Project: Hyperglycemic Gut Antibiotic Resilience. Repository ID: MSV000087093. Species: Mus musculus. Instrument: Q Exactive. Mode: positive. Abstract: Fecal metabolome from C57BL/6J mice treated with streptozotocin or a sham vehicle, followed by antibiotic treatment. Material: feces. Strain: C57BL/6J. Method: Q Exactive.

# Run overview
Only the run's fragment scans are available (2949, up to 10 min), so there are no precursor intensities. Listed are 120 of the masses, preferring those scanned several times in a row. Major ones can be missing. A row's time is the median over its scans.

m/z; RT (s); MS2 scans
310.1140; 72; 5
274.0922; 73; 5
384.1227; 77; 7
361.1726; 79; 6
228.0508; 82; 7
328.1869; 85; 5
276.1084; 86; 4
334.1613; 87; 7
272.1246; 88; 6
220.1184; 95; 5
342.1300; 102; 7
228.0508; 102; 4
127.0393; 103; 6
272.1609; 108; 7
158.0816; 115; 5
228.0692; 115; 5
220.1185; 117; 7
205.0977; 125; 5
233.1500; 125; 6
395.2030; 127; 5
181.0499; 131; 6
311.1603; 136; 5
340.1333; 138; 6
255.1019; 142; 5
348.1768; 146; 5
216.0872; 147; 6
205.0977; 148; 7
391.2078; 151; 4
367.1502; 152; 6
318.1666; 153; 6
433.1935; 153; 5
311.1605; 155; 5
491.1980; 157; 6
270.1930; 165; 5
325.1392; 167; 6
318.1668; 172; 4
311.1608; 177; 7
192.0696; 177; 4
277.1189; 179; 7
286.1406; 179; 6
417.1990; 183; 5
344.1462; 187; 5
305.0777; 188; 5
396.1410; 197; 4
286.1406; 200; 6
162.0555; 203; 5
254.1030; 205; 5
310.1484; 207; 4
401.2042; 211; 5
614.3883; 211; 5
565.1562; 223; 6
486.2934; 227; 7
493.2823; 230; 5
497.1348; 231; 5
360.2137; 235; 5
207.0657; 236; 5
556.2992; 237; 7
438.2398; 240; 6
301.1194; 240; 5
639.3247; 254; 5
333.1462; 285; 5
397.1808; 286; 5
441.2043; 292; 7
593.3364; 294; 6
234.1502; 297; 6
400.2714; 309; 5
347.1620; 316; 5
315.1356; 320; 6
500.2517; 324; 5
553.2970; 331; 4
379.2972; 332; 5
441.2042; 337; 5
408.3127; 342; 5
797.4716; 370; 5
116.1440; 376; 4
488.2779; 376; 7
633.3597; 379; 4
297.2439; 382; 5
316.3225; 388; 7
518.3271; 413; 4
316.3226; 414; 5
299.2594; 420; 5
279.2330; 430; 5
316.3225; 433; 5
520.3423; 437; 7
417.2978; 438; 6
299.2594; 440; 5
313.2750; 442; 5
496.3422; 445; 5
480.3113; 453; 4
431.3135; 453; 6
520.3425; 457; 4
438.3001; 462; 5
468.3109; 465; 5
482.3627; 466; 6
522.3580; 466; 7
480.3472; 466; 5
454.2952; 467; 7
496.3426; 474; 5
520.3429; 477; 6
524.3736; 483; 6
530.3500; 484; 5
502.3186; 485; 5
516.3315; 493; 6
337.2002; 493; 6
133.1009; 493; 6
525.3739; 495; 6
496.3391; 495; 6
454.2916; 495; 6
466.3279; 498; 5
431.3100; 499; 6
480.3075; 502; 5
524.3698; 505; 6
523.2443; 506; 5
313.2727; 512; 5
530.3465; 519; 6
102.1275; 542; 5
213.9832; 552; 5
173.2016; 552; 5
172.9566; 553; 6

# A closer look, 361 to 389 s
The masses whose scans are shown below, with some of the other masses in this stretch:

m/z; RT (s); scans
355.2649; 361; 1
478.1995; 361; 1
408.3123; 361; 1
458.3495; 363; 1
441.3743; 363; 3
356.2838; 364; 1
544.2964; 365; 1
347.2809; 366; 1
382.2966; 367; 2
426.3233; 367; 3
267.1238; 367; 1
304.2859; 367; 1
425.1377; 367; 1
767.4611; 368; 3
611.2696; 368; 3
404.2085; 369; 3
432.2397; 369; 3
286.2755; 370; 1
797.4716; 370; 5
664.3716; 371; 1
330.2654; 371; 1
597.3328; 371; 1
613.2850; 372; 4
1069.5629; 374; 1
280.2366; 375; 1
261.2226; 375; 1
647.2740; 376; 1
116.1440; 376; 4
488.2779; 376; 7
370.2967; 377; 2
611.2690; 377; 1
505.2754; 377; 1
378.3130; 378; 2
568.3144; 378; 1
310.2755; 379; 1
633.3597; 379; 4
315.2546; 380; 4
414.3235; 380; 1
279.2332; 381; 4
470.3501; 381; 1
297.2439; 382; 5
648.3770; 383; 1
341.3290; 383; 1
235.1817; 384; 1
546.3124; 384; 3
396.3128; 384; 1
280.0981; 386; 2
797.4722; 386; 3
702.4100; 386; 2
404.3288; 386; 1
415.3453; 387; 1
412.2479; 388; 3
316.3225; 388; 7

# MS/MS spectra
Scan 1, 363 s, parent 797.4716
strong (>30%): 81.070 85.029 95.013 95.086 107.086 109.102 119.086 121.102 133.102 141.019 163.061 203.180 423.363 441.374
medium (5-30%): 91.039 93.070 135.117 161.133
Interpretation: [M+H]+ of C42H68O14; a weak lead is Soyasaponin III, CC1(C)CC(O)C2(C)CCC3(C)C(=CCC4C5(C)CCC(OC6OC(C(=O)O)C(O)C(O)C6OC6OC(CO)C(O)C(O)C6O)C(C)(CO)C5CCC43C)C2C1 or something close to it.
Peak formulas, by exact mass:
  81.070 C6H9+
  85.029 C4H5O2+
  91.039 C3H7O3+
  93.070 C7H9+
  95.013 C5H3O2+
  95.086 C7H11+
  107.086 C8H11+
  109.102 C8H13+
  119.086 C9H11+
  121.102 C9H13+
  133.102 C10H13+
  135.117 C10H15+
  141.019 C6H5O4+
  161.133 C12H17+
  163.061 C6H11O5+
  203.180 C15H23+
  423.363 C30H47O+
  441.374 C30H49O2+
Possible structures for C42H68O14 [M+H]+ (probability):
  Soyasaponin III, CC1(C)CC(O)C2(C)CCC3(C)C(=CCC4C5(C)CCC(OC6OC(C(=O)O)C(O)C(O)C6OC6OC(CO)C(O)C(O)C6O)C(C)(CO)C5CCC43C)C2C1, p=29%
  not listed, p=71%

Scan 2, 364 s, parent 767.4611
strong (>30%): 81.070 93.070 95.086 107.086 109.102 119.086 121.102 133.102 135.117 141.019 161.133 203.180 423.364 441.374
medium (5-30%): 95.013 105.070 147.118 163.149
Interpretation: [M+H]+ of C41H66O13; probably Soyasaponin IV, CC1(C)CC(O)C2(C)CCC3(C)C(=CCC4C5(C)CCC(OC6OC(C(=O)O)C(O)C(O)C6OC6OCC(O)C(O)C6O)C(C)(CO)C5CCC43C)C2C1 or a near isomer. Likely class: Prenol lipids.
Peak formulas, by exact mass:
  81.070 C6H9+
  93.070 C7H9+
  95.013 C5H3O2+
  95.086 C7H11+
  105.070 C8H9+
  107.086 C8H11+
  109.102 C8H13+
  119.086 C9H11+
  121.102 C9H13+
  133.102 C10H13+
  135.117 C10H15+
  141.019 C6H5O4+
  147.118 C11H15+
  161.133 C12H17+
  163.149 C12H19+
  203.180 C15H23+
  423.364 C30H47O+
  441.374 C30H49O2+
Possible structures for C41H66O13 [M+H]+ (probability):
  Soyasaponin IV, CC1(C)CC(O)C2(C)CCC3(C)C(=CCC4C5(C)CCC(OC6OC(C(=O)O)C(O)C(O)C6OC6OCC(O)C(O)C6O)C(C)(CO)C5CCC43C)C2C1, p=18%
  not listed, p=82%

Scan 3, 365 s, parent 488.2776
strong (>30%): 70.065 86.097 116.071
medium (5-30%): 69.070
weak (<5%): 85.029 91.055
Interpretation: Tentative composition C26H38N3O6+. Likely class: Carboxylic acids and derivatives.
Peak formulas, by exact mass:
  69.070 C5H9+
  70.065 C4H8N+
  86.097 C5H12N+
  116.071 C5H10NO2+

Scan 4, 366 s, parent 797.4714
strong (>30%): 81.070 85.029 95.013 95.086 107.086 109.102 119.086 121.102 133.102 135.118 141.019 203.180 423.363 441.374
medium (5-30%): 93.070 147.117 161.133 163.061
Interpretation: [M+H]+ of C42H68O14; a weak lead is Soyasaponin III, CC1(C)CC(O)C2(C)CCC3(C)C(=CCC4C5(C)CCC(OC6OC(C(=O)O)C(O)C(O)C6OC6OC(CO)C(O)C(O)C6O)C(C)(CO)C5CCC43C)C2C1 or something close to it.
Peak formulas, by exact mass:
  81.070 C6H9+
  85.029 C4H5O2+
  93.070 C7H9+
  95.013 C5H3O2+
  95.086 C7H11+
  107.086 C8H11+
  109.102 C8H13+
  119.086 C9H11+
  121.102 C9H13+
  133.102 C10H13+
  135.118 C10H15+
  141.019 C6H5O4+
  147.117 C11H15+
  161.133 C12H17+
  163.061 C6H11O5+
  203.180 C15H23+
  423.363 C30H47O+
  441.374 C30H49O2+
Possible structures for C42H68O14 [M+H]+ (probability):
  Soyasaponin III, CC1(C)CC(O)C2(C)CCC3(C)C(=CCC4C5(C)CCC(OC6OC(C(=O)O)C(O)C(O)C6OC6OC(CO)C(O)C(O)C6O)C(C)(CO)C5CCC43C)C2C1, p=29%
  not listed, p=71%

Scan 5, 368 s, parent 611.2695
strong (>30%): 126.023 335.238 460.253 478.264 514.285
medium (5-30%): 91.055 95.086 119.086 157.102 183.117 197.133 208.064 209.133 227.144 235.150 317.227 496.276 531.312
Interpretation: Ion C26H47N2O10S2+, likely [M+NH4]+ of C26H43NO10S2; structure open.
Peak formulas, by exact mass:
  91.055 C7H7+
  95.086 C7H11+
  119.086 C9H11+
  126.023 C2H8NO3S+
  157.102 C12H13+
  183.117 C14H15+
  197.133 C15H17+
  208.064 C7H14NO4S+
  227.144 C16H19O+
  460.253 C22H38NO9+ (loss of C4H9NOS2)
  478.264 C22H40NO10+ (loss of C4H7NS2)
  496.276 C23H46NO6S2+ (loss of C3HNO4)
  514.285 C26H44NO7S+ (loss of H3NO3S)
  531.312 C26H47N2O7S+ (loss of SO3)
Possible structures for C26H43NO10S2 [M+NH4]+ (probability):
  CC(CCC(=O)NCCS(=O)(=O)O)C1CCC2C3C(=O)CC4CC(OS(=O)(=O)O)CCC4(C)C3CC(O)C12C (in silico), p=6%
  CC(CCC(=O)NCCS(=O)(=O)O)C1CCC2C3C(OS(=O)(=O)O)CC4CC(=O)CCC4(C)C3CC(O)C12C (in silico), p=4%
  not listed, p=90%

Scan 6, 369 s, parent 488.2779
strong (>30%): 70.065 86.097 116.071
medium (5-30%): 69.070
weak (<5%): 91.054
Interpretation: Tentative composition C26H38N3O6+. Likely class: Carboxylic acids and derivatives.
Peak formulas, by exact mass:
  69.070 C5H9+
  70.065 C4H8N+
  86.097 C5H12N+
  91.054 C7H7+
  116.071 C5H10NO2+

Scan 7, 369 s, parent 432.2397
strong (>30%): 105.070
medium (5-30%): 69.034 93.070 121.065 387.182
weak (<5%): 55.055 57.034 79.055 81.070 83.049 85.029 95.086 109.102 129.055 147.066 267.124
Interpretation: Tentative composition C24H34NO6+.
Peak formulas, by exact mass:
  69.034 C4H5O+
  93.070 C7H9+
  105.070 C8H9+
  121.065 C8H9O+
  147.066 C6H11O4+
  387.182 C22H27O6+ (loss of C2H7N)

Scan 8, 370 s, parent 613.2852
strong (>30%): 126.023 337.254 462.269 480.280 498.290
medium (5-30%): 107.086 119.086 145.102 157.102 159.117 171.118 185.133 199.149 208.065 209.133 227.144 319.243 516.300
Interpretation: [M+NH4]+ of C26H45NO10S2; a weak lead is 3-Sulfocholyltaurine, CC(CCC(=O)NCCS(=O)(=O)O)C1CCC2C3C(O)CC4CC(OS(=O)(=O)O)CCC4(C)C3CC(O)C12C or something close to it. Likely class: Steroids and steroid derivatives.
Peak formulas, by exact mass:
  107.086 C8H11+
  119.086 C9H11+
  126.023 C2H8NO3S+
  145.102 C11H13+
  157.102 C12H13+
  159.117 C12H15+
  171.118 C13H15+
  185.133 C14H17+
  199.149 C15H19+
  208.065 C7H14NO4S+
  227.144 C16H19O+
  498.290 C23H48NO6S2+ (loss of C3HNO4)
  516.300 C26H46NO7S+ (loss of H3NO3S)
Possible structures for C26H45NO10S2 [M+NH4]+ (probability):
  3-Sulfocholyltaurine, CC(CCC(=O)NCCS(=O)(=O)O)C1CCC2C3C(O)CC4CC(OS(=O)(=O)O)CCC4(C)C3CC(O)C12C, p=26%
  CC(CCC(=O)NCCS(=O)(=O)O)C1CCC2C3C(OS(=O)(=O)O)CC4CC(O)CCC4(C)C3CC(O)C12C, p=16%
  not listed, p=58%

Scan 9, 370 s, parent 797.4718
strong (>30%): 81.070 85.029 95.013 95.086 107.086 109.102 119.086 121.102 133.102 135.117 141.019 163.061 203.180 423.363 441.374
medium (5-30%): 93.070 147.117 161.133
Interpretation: [M+H]+ of C42H68O14; a weak lead is Soyasaponin III, CC1(C)CC(O)C2(C)CCC3(C)C(=CCC4C5(C)CCC(OC6OC(C(=O)O)C(O)C(O)C6OC6OC(CO)C(O)C(O)C6O)C(C)(CO)C5CCC43C)C2C1 or something close to it.
Peak formulas, by exact mass:
  81.070 C6H9+
  85.029 C4H5O2+
  93.070 C7H9+
  95.013 C5H3O2+
  95.086 C7H11+
  107.086 C8H11+
  109.102 C8H13+
  119.086 C9H11+
  121.102 C9H13+
  133.102 C10H13+
  135.117 C10H15+
  141.019 C6H5O4+
  147.117 C11H15+
  161.133 C12H17+
  163.061 C6H11O5+
  203.180 C15H23+
  423.363 C30H47O+
  441.374 C30H49O2+
Possible structures for C42H68O14 [M+H]+ (probability):
  Soyasaponin III, CC1(C)CC(O)C2(C)CCC3(C)C(=CCC4C5(C)CCC(OC6OC(C(=O)O)C(O)C(O)C6OC6OC(CO)C(O)C(O)C6O)C(C)(CO)C5CCC43C)C2C1, p=29%
  not listed, p=71%

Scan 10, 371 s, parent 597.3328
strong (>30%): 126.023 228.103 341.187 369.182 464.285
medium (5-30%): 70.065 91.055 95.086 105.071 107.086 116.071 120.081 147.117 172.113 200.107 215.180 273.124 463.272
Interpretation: Fragments with one fitting formula: 172.113 C12H14N+, 147.117 C11H15+, 120.081 C8H10N+, 116.071 C5H10NO2+, 107.086 C8H11+, 105.071 C8H9+, 95.086 C7H11+, 91.055 C7H7+, 70.065 C4H8N+.

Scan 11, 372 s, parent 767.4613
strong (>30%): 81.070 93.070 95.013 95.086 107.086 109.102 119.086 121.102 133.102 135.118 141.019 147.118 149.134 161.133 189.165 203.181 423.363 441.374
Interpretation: [M+H]+ of C41H66O13; probably Soyasaponin IV, CC1(C)CC(O)C2(C)CCC3(C)C(=CCC4C5(C)CCC(OC6OC(C(=O)O)C(O)C(O)C6OC6OCC(O)C(O)C6O)C(C)(CO)C5CCC43C)C2C1 or a near isomer. Likely class: Prenol lipids.
Peak formulas, by exact mass:
  81.070 C6H9+
  93.070 C7H9+
  95.013 C5H3O2+
  95.086 C7H11+
  107.086 C8H11+
  109.102 C8H13+
  119.086 C9H11+
  121.102 C9H13+
  133.102 C10H13+
  135.118 C10H15+
  141.019 C6H5O4+
  147.118 C11H15+
  149.134 C11H17+
  161.133 C12H17+
  189.165 C14H21+
  203.181 C15H23+
  423.363 C30H47O+
  441.374 C30H49O2+
Possible structures for C41H66O13 [M+H]+ (probability):
  Soyasaponin IV, CC1(C)CC(O)C2(C)CCC3(C)C(=CCC4C5(C)CCC(OC6OC(C(=O)O)C(O)C(O)C6OC6OCC(O)C(O)C6O)C(C)(CO)C5CCC43C)C2C1, p=18%
  not listed, p=82%

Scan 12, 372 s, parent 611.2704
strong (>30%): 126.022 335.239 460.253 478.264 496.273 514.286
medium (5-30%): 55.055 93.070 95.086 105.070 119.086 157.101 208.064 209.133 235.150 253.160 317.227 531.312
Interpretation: Ion C26H47N2O10S2+, likely [M+NH4]+ of C26H43NO10S2; structure open.
Peak formulas, by exact mass:
  55.055 C4H7+
  93.070 C7H9+
  95.086 C7H11+
  105.070 C8H9+
  119.086 C9H11+
  126.022 C2H8NO3S+
  157.101 C12H13+
  208.064 C7H14NO4S+
  460.253 C22H38NO9+ (loss of C4H9NOS2)
  514.286 C26H44NO7S+ (loss of H3NO3S)
  531.312 C26H47N2O7S+ (loss of SO3)
Possible structures for C26H43NO10S2 [M+NH4]+ (probability):
  CC(CCC(=O)NCCS(=O)(=O)O)C1CCC2C3C(=O)CC4CC(OS(=O)(=O)O)CCC4(C)C3CC(O)C12C (in silico), p=6%
  CC(CCC(=O)NCCS(=O)(=O)O)C1CCC2C3C(OS(=O)(=O)O)CC4CC(=O)CCC4(C)C3CC(O)C12C (in silico), p=4%
  not listed, p=90%

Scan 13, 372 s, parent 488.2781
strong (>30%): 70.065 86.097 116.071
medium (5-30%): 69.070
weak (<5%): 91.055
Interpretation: Tentative composition C26H38N3O6+. Likely class: Carboxylic acids and derivatives.
Peak formulas, by exact mass:
  69.070 C5H9+
  70.065 C4H8N+
  86.097 C5H12N+
  116.071 C5H10NO2+

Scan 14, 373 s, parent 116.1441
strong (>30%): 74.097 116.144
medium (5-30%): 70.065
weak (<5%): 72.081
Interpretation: Ion C7H18N+, likely [M+H]+ of C7H17N; structure open. Likely class: Organonitrogen compounds.
Peak formulas, by exact mass:
  74.097 C4H12N+ (loss of C3H6)
  116.144 precursor
Possible structures for C7H17N [M+H]+ (probability):
  Butylisopropylamine, CCCCNC(C)C, p=17%
  methanidyl(dipropyl)azanium, [CH2-][NH+](CCC)CCC, p=3%
  not listed, p=80%

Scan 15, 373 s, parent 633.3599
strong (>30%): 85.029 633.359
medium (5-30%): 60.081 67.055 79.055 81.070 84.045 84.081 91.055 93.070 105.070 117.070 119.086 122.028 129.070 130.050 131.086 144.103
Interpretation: Fragments with one fitting formula: 131.086 C10H11+, 130.050 C5H8NO3+, 129.070 C10H9+, 119.086 C9H11+, 117.070 C9H9+, 105.070 C8H9+, 93.070 C7H9+, 91.055 C7H7+, 85.029 C4H5O2+, 84.081 C5H10N+, 84.045 C4H6NO+, 81.070 C6H9+, 79.055 C6H7+, 67.055 C5H7+, 60.081 C3H10N+.

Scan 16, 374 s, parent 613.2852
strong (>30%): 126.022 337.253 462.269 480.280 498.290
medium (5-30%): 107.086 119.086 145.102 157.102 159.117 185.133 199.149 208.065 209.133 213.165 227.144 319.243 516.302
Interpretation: [M+NH4]+ of C26H45NO10S2; a weak lead is 3-Sulfocholyltaurine, CC(CCC(=O)NCCS(=O)(=O)O)C1CCC2C3C(O)CC4CC(OS(=O)(=O)O)CCC4(C)C3CC(O)C12C or something close to it. Likely class: Steroids and steroid derivatives.
Peak formulas, by exact mass:
  107.086 C8H11+
  119.086 C9H11+
  126.022 C2H8NO3S+
  145.102 C11H13+
  157.102 C12H13+
  159.117 C12H15+
  185.133 C14H17+
  199.149 C15H19+
  208.065 C7H14NO4S+
  213.165 C16H21+
  227.144 C16H19O+
  462.269 C22H40NO9+ (loss of C4H9NOS2)
  516.302 C26H46NO7S+ (loss of H3NO3S)
Possible structures for C26H45NO10S2 [M+NH4]+ (probability):
  3-Sulfocholyltaurine, CC(CCC(=O)NCCS(=O)(=O)O)C1CCC2C3C(O)CC4CC(OS(=O)(=O)O)CCC4(C)C3CC(O)C12C, p=26%
  CC(CCC(=O)NCCS(=O)(=O)O)C1CCC2C3C(OS(=O)(=O)O)CC4CC(O)CCC4(C)C3CC(O)C12C, p=16%
  not listed, p=58%

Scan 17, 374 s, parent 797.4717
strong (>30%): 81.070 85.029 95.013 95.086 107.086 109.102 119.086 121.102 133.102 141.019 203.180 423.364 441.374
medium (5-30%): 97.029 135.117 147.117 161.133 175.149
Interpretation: [M+H]+ of C42H68O14; a weak lead is Soyasaponin III, CC1(C)CC(O)C2(C)CCC3(C)C(=CCC4C5(C)CCC(OC6OC(C(=O)O)C(O)C(O)C6OC6OC(CO)C(O)C(O)C6O)C(C)(CO)C5CCC43C)C2C1 or something close to it.
Peak formulas, by exact mass:
  81.070 C6H9+
  85.029 C4H5O2+
  95.013 C5H3O2+
  95.086 C7H11+
  97.029 C5H5O2+
  107.086 C8H11+
  109.102 C8H13+
  119.086 C9H11+
  121.102 C9H13+
  133.102 C10H13+
  135.117 C10H15+
  141.019 C6H5O4+
  147.117 C11H15+
  161.133 C12H17+
  175.149 C13H19+
  203.180 C15H23+
  423.364 C30H47O+
  441.374 C30H49O2+
Possible structures for C42H68O14 [M+H]+ (probability):
  Soyasaponin III, CC1(C)CC(O)C2(C)CCC3(C)C(=CCC4C5(C)CCC(OC6OC(C(=O)O)C(O)C(O)C6OC6OC(CO)C(O)C(O)C6O)C(C)(CO)C5CCC43C)C2C1, p=29%
  not listed, p=71%

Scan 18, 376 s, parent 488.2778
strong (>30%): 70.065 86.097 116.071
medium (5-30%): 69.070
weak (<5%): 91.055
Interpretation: Tentative composition C26H38N3O6+. Likely class: Carboxylic acids and derivatives.
Peak formulas, by exact mass:
  69.070 C5H9+
  70.065 C4H8N+
  86.097 C5H12N+
  116.071 C5H10NO2+

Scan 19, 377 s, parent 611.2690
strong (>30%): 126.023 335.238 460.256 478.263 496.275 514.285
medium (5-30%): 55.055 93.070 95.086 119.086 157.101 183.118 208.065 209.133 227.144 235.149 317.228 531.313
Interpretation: Ion C26H47N2O10S2+, likely [M+NH4]+ of C26H43NO10S2; structure open.
Peak formulas, by exact mass:
  55.055 C4H7+
  93.070 C7H9+
  95.086 C7H11+
  119.086 C9H11+
  126.023 C2H8NO3S+
  157.101 C12H13+
  183.118 C14H15+
  208.065 C7H14NO4S+
  227.144 C16H19O+
  478.263 C22H40NO10+ (loss of C4H7NS2)
  496.275 C23H46NO6S2+ (loss of C3HNO4)
  514.285 C26H44NO7S+ (loss of H3NO3S)
  531.313 C26H47N2O7S+ (loss of SO3)
Possible structures for C26H43NO10S2 [M+NH4]+ (probability):
  CC(CCC(=O)NCCS(=O)(=O)O)C1CCC2C3C(=O)CC4CC(OS(=O)(=O)O)CCC4(C)C3CC(O)C12C (in silico), p=6%
  CC(CCC(=O)NCCS(=O)(=O)O)C1CCC2C3C(OS(=O)(=O)O)CC4CC(=O)CCC4(C)C3CC(O)C12C (in silico), p=4%
  not listed, p=90%

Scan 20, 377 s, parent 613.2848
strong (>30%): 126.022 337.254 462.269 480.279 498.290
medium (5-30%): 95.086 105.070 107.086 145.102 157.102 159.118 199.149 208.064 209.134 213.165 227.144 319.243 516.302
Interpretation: [M+NH4]+ of C26H45NO10S2; a weak lead is 3-Sulfocholyltaurine, CC(CCC(=O)NCCS(=O)(=O)O)C1CCC2C3C(O)CC4CC(OS(=O)(=O)O)CCC4(C)C3CC(O)C12C or something close to it. Likely class: Steroids and steroid derivatives.
Peak formulas, by exact mass:
  95.086 C7H11+
  105.070 C8H9+
  107.086 C8H11+
  126.022 C2H8NO3S+
  145.102 C11H13+
  157.102 C12H13+
  159.118 C12H15+
  199.149 C15H19+
  208.064 C7H14NO4S+
  213.165 C16H21+
  227.144 C16H19O+
  462.269 C22H40NO9+ (loss of C4H9NOS2)
  480.279 C22H42NO10+ (loss of C4H7NS2)
  516.302 C26H46NO7S+ (loss of H3NO3S)
Possible structures for C26H45NO10S2 [M+NH4]+ (probability):
  3-Sulfocholyltaurine, CC(CCC(=O)NCCS(=O)(=O)O)C1CCC2C3C(O)CC4CC(OS(=O)(=O)O)CCC4(C)C3CC(O)C12C, p=26%
  CC(CCC(=O)NCCS(=O)(=O)O)C1CCC2C3C(OS(=O)(=O)O)CC4CC(O)CCC4(C)C3CC(O)C12C, p=16%
  not listed, p=58%

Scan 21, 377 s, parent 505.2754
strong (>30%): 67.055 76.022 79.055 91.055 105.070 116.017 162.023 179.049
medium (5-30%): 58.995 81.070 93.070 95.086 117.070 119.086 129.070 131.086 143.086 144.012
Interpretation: Tentative composition C27H41N2O5S+.
Peak formulas, by exact mass:
  58.995 C2H3S+
  67.055 C5H7+
  76.022 C2H6NS+
  79.055 C6H7+
  81.070 C6H9+
  91.055 C7H7+
  93.070 C7H9+
  95.086 C7H11+
  105.070 C8H9+
  116.017 C4H6NOS+
  117.070 C9H9+
  119.086 C9H11+
  129.070 C10H9+
  131.086 C10H11+
  143.086 C11H11+
  144.012 C5H6NO2S+
  162.023 C5H8NO3S+

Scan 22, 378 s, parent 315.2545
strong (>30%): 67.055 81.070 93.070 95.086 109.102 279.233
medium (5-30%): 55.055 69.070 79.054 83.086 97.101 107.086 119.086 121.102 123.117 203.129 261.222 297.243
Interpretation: A weak lead: FA 18:1;O2, C18H34O4, [M+H]+.
Peak formulas, by exact mass:
  55.055 C4H7+
  67.055 C5H7+
  69.070 C5H9+
  79.054 C6H7+
  81.070 C6H9+
  83.086 C6H11+
  93.070 C7H9+
  95.086 C7H11+
  97.101 C7H13+
  107.086 C8H11+
  109.102 C8H13+
  119.086 C9H11+
  121.102 C9H13+
  123.117 C9H15+ (loss of C9H20O4)
  203.129 C10H19O4+ (loss of C8H16)
  261.222 C18H29O+ (loss of 3 H2O)
  279.233 C18H31O2+ (loss of 2 H2O)
  297.243 C18H33O3+ (loss of H2O)

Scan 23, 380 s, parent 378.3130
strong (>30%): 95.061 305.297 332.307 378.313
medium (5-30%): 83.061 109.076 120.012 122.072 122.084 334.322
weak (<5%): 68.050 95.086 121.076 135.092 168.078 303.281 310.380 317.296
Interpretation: Ion formula C22H40N3O2+; adduct and structure open. Likely class: Carboxylic acids and derivatives. A better scan would help confirm this.
Peak formulas, by exact mass:
  68.050 C4H6N+
  83.061 C4H7N2+
  95.061 C5H7N2+
  95.086 C7H11+
  109.076 C6H9N2+
  121.076 C7H9N2+
  122.072 C6H8N3+
  122.084 C7H10N2+•
  135.092 C8H11N2+
  168.078 C7H10N3O2+
  303.281 C20H35N2+ (loss of C2H5NO2)
  305.297 C20H37N2+ (loss of C2H3NO2)
  317.296 C21H37N2+ (loss of CH3NO2)
  332.307 C21H38N3+ (loss of CH2O2)
  334.322 C21H40N3+ (loss of CO2)
  378.313 precursor
Possible structures for C22H39N3O2 [M+H]+ (probability):
  CCCCCCC=CCCCCCCCCNC(Cc1cnc[nH]1)C(=O)O (in silico), p=6%
  CCCCCCCCCCCCCCCC1NC(C(=O)O)Cc2[nH]cnc21 (in silico), p=5%
  not listed, p=89%

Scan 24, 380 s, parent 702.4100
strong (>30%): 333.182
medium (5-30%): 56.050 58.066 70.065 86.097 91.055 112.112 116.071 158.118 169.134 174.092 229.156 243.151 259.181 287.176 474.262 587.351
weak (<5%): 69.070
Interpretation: Ion C36H56N5O9+, likely [M+H]+ of C36H55N5O9; structure open. Likely class: Carboxylic acids and derivatives.
Peak formulas, by exact mass:
  56.050 C3H6N+
  58.066 C3H8N+
  69.070 C5H9+
  70.065 C4H8N+
  86.097 C5H12N+
  91.055 C7H7+
  112.112 C7H14N+
  116.071 C5H10NO2+
  158.118 C8H16NO2+
  169.134 C9H17N2O+
  174.092 C11H12NO+
  229.156 C11H21N2O3+
  243.151 C15H19N2O+
  259.181 C16H23N2O+
  287.176 C17H23N2O2+
  333.182 C18H25N2O4+
  474.262 C25H36N3O6+

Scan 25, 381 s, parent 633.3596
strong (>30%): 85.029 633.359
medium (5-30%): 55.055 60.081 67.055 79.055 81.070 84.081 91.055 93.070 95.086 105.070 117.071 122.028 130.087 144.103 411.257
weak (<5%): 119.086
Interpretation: Fragments with one fitting formula: 119.086 C9H11+, 117.071 C9H9+, 105.070 C8H9+, 95.086 C7H11+, 93.070 C7H9+, 91.055 C7H7+, 85.029 C4H5O2+, 84.081 C5H10N+, 81.070 C6H9+, 79.055 C6H7+, 67.055 C5H7+, 60.081 C3H10N+, 55.055 C4H7+.

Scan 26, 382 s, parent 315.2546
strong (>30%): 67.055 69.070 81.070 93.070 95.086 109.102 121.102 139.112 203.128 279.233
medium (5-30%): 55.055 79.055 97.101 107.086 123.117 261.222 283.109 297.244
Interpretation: A weak lead: FA 18:1;O2, C18H34O4, [M+H]+.
Peak formulas, by exact mass:
  55.055 C4H7+
  67.055 C5H7+
  69.070 C5H9+
  79.055 C6H7+
  81.070 C6H9+
  93.070 C7H9+
  95.086 C7H11+
  97.101 C7H13+
  107.086 C8H11+
  109.102 C8H13+
  121.102 C9H13+
  123.117 C9H15+ (loss of C9H20O4)
  139.112 C9H15O+ (loss of C9H20O3)
  203.128 C10H19O4+ (loss of C8H16)
  261.222 C18H29O+ (loss of 3 H2O)
  279.233 C18H31O2+ (loss of 2 H2O)
  297.244 C18H33O3+ (loss of H2O)

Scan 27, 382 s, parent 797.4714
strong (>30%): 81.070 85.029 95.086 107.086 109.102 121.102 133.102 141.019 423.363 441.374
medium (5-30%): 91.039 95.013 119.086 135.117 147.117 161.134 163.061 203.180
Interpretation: [M+H]+ of C42H68O14; a weak lead is Soyasaponin III, CC1(C)CC(O)C2(C)CCC3(C)C(=CCC4C5(C)CCC(OC6OC(C(=O)O)C(O)C(O)C6OC6OC(CO)C(O)C(O)C6O)C(C)(CO)C5CCC43C)C2C1 or something close to it.
Peak formulas, by exact mass:
  81.070 C6H9+
  85.029 C4H5O2+
  91.039 C3H7O3+
  95.013 C5H3O2+
  95.086 C7H11+
  107.086 C8H11+
  109.102 C8H13+
  119.086 C9H11+
  121.102 C9H13+
  133.102 C10H13+
  135.117 C10H15+
  141.019 C6H5O4+
  147.117 C11H15+
  161.134 C12H17+
  163.061 C6H11O5+
  203.180 C15H23+
  423.363 C30H47O+
  441.374 C30H49O2+
Possible structures for C42H68O14 [M+H]+ (probability):
  Soyasaponin III, CC1(C)CC(O)C2(C)CCC3(C)C(=CCC4C5(C)CCC(OC6OC(C(=O)O)C(O)C(O)C6OC6OC(CO)C(O)C(O)C6O)C(C)(CO)C5CCC43C)C2C1, p=29%
  not listed, p=71%

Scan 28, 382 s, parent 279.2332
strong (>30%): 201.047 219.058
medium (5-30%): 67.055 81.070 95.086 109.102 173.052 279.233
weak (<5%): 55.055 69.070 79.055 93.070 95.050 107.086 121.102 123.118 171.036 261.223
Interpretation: Elutes with scan 22, and together they fit one molecule, C18H34O4, as [M+H]+ there and [M+H-2H2O]+ here. The ion is then C18H31O2+.

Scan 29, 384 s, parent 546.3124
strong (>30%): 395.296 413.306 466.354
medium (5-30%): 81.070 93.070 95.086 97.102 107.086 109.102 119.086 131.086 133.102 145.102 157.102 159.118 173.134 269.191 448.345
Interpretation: Ion formula C27H48NO8S+; adduct and structure open.

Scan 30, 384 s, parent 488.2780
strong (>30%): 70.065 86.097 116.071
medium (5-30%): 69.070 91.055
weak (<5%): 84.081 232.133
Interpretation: Tentative composition C26H38N3O6+. Likely class: Carboxylic acids and derivatives.
Peak formulas, by exact mass:
  69.070 C5H9+
  70.065 C4H8N+
  86.097 C5H12N+
  91.055 C7H7+
  116.071 C5H10NO2+

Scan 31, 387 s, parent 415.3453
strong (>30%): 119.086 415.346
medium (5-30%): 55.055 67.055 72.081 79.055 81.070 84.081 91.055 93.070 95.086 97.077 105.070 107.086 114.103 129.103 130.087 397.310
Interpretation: Ion C25H43N4O+, likely [M+H]+ of C25H42N4O; structure open. A better scan would help confirm this.
Peak formulas, by exact mass:
  55.055 C4H7+
  67.055 C5H7+
  72.081 C4H10N+
  79.055 C6H7+
  81.070 C6H9+
  84.081 C5H10N+
  91.055 C7H7+
  93.070 C7H9+
  95.086 C7H11+
  97.077 C5H9N2+
  105.070 C8H9+
  107.086 C8H11+
  114.103 C5H12N3+
  119.086 C9H11+
  129.103 C6H13N2O+
  397.310 C25H39N3O+•
  415.346 precursor

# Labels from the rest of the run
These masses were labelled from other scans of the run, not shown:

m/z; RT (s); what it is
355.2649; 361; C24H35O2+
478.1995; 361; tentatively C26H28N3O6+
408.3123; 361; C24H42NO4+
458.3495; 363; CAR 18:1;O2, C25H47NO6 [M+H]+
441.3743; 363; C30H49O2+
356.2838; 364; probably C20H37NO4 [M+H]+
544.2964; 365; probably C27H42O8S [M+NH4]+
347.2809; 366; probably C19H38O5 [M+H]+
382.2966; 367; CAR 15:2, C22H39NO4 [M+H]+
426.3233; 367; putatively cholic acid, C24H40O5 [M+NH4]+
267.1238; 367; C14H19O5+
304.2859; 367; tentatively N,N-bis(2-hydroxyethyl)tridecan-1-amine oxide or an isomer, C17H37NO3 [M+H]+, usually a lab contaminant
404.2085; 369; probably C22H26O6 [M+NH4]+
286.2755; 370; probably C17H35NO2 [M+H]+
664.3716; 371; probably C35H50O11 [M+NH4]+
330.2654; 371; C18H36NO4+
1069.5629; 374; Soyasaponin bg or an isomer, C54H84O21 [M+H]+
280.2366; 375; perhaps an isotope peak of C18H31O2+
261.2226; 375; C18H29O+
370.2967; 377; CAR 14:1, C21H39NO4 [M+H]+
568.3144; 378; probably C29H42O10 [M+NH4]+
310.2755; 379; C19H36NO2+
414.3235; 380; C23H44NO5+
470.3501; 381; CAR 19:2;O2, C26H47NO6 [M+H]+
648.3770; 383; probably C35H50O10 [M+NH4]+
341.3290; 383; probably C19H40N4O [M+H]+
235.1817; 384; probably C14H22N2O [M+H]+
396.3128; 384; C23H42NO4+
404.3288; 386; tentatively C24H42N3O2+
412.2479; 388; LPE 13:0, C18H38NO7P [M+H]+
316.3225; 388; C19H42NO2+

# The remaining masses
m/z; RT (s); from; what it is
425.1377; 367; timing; probably [M+K]+ of the molecule that gives 404.2085 (C22H26O6)
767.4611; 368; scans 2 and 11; likely Soyasaponin IV or an isomer, C41H66O13 [M+H]+
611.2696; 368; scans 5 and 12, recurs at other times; probably C26H43NO10S2 [M+NH4]+ (perhaps background, or a peak's tail)
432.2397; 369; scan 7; tentatively C24H34NO6+
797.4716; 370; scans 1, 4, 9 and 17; tentatively Soyasaponin III or an isomer, C42H68O14 [M+H]+
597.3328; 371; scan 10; unlabelled
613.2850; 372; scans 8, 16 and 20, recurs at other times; tentatively 3-Sulfocholyltaurine or an isomer, C26H45NO10S2 [M+NH4]+ (perhaps background, or a peak's tail)
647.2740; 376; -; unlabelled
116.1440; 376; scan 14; probably C7H17N [M+H]+
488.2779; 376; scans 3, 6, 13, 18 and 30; tentatively C26H38N3O6+
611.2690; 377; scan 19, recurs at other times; probably C26H43NO10S2 [M+NH4]+ (perhaps background, or a peak's tail)
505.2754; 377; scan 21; tentatively C27H41N2O5S+
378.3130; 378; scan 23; probably C22H40N3O2+
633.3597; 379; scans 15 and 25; unlabelled
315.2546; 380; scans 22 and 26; tentatively FA 18:1;O2, C18H34O4 [M+H]+
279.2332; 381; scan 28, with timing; probably [M+H-2H2O]+ of the molecule that gives 315.2546 (tentatively FA 18:1;O2)
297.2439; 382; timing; probably [M+H-H2O]+ of the molecule that gives 315.2546 (tentatively FA 18:1;O2)
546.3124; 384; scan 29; probably C27H48NO8S+
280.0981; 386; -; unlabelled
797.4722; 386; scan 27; tentatively Soyasaponin III or an isomer, C42H68O14 [M+H]+
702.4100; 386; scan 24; probably C36H55N5O9 [M+H]+
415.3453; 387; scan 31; probably C25H42N4O [M+H]+

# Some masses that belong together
- At 369 s, 2 masses probably come from one molecule, C22H26O6: 404.2085 [M+NH4]+ and 425.1377 [M+K]+.
- At 380 s, 3 masses probably come from one molecule, tentatively FA 18:1;O2 (C18H34O4): 315.2546 [M+H]+, 297.2439 [M+H-H2O]+ and 279.2332 [M+H-2H2O]+.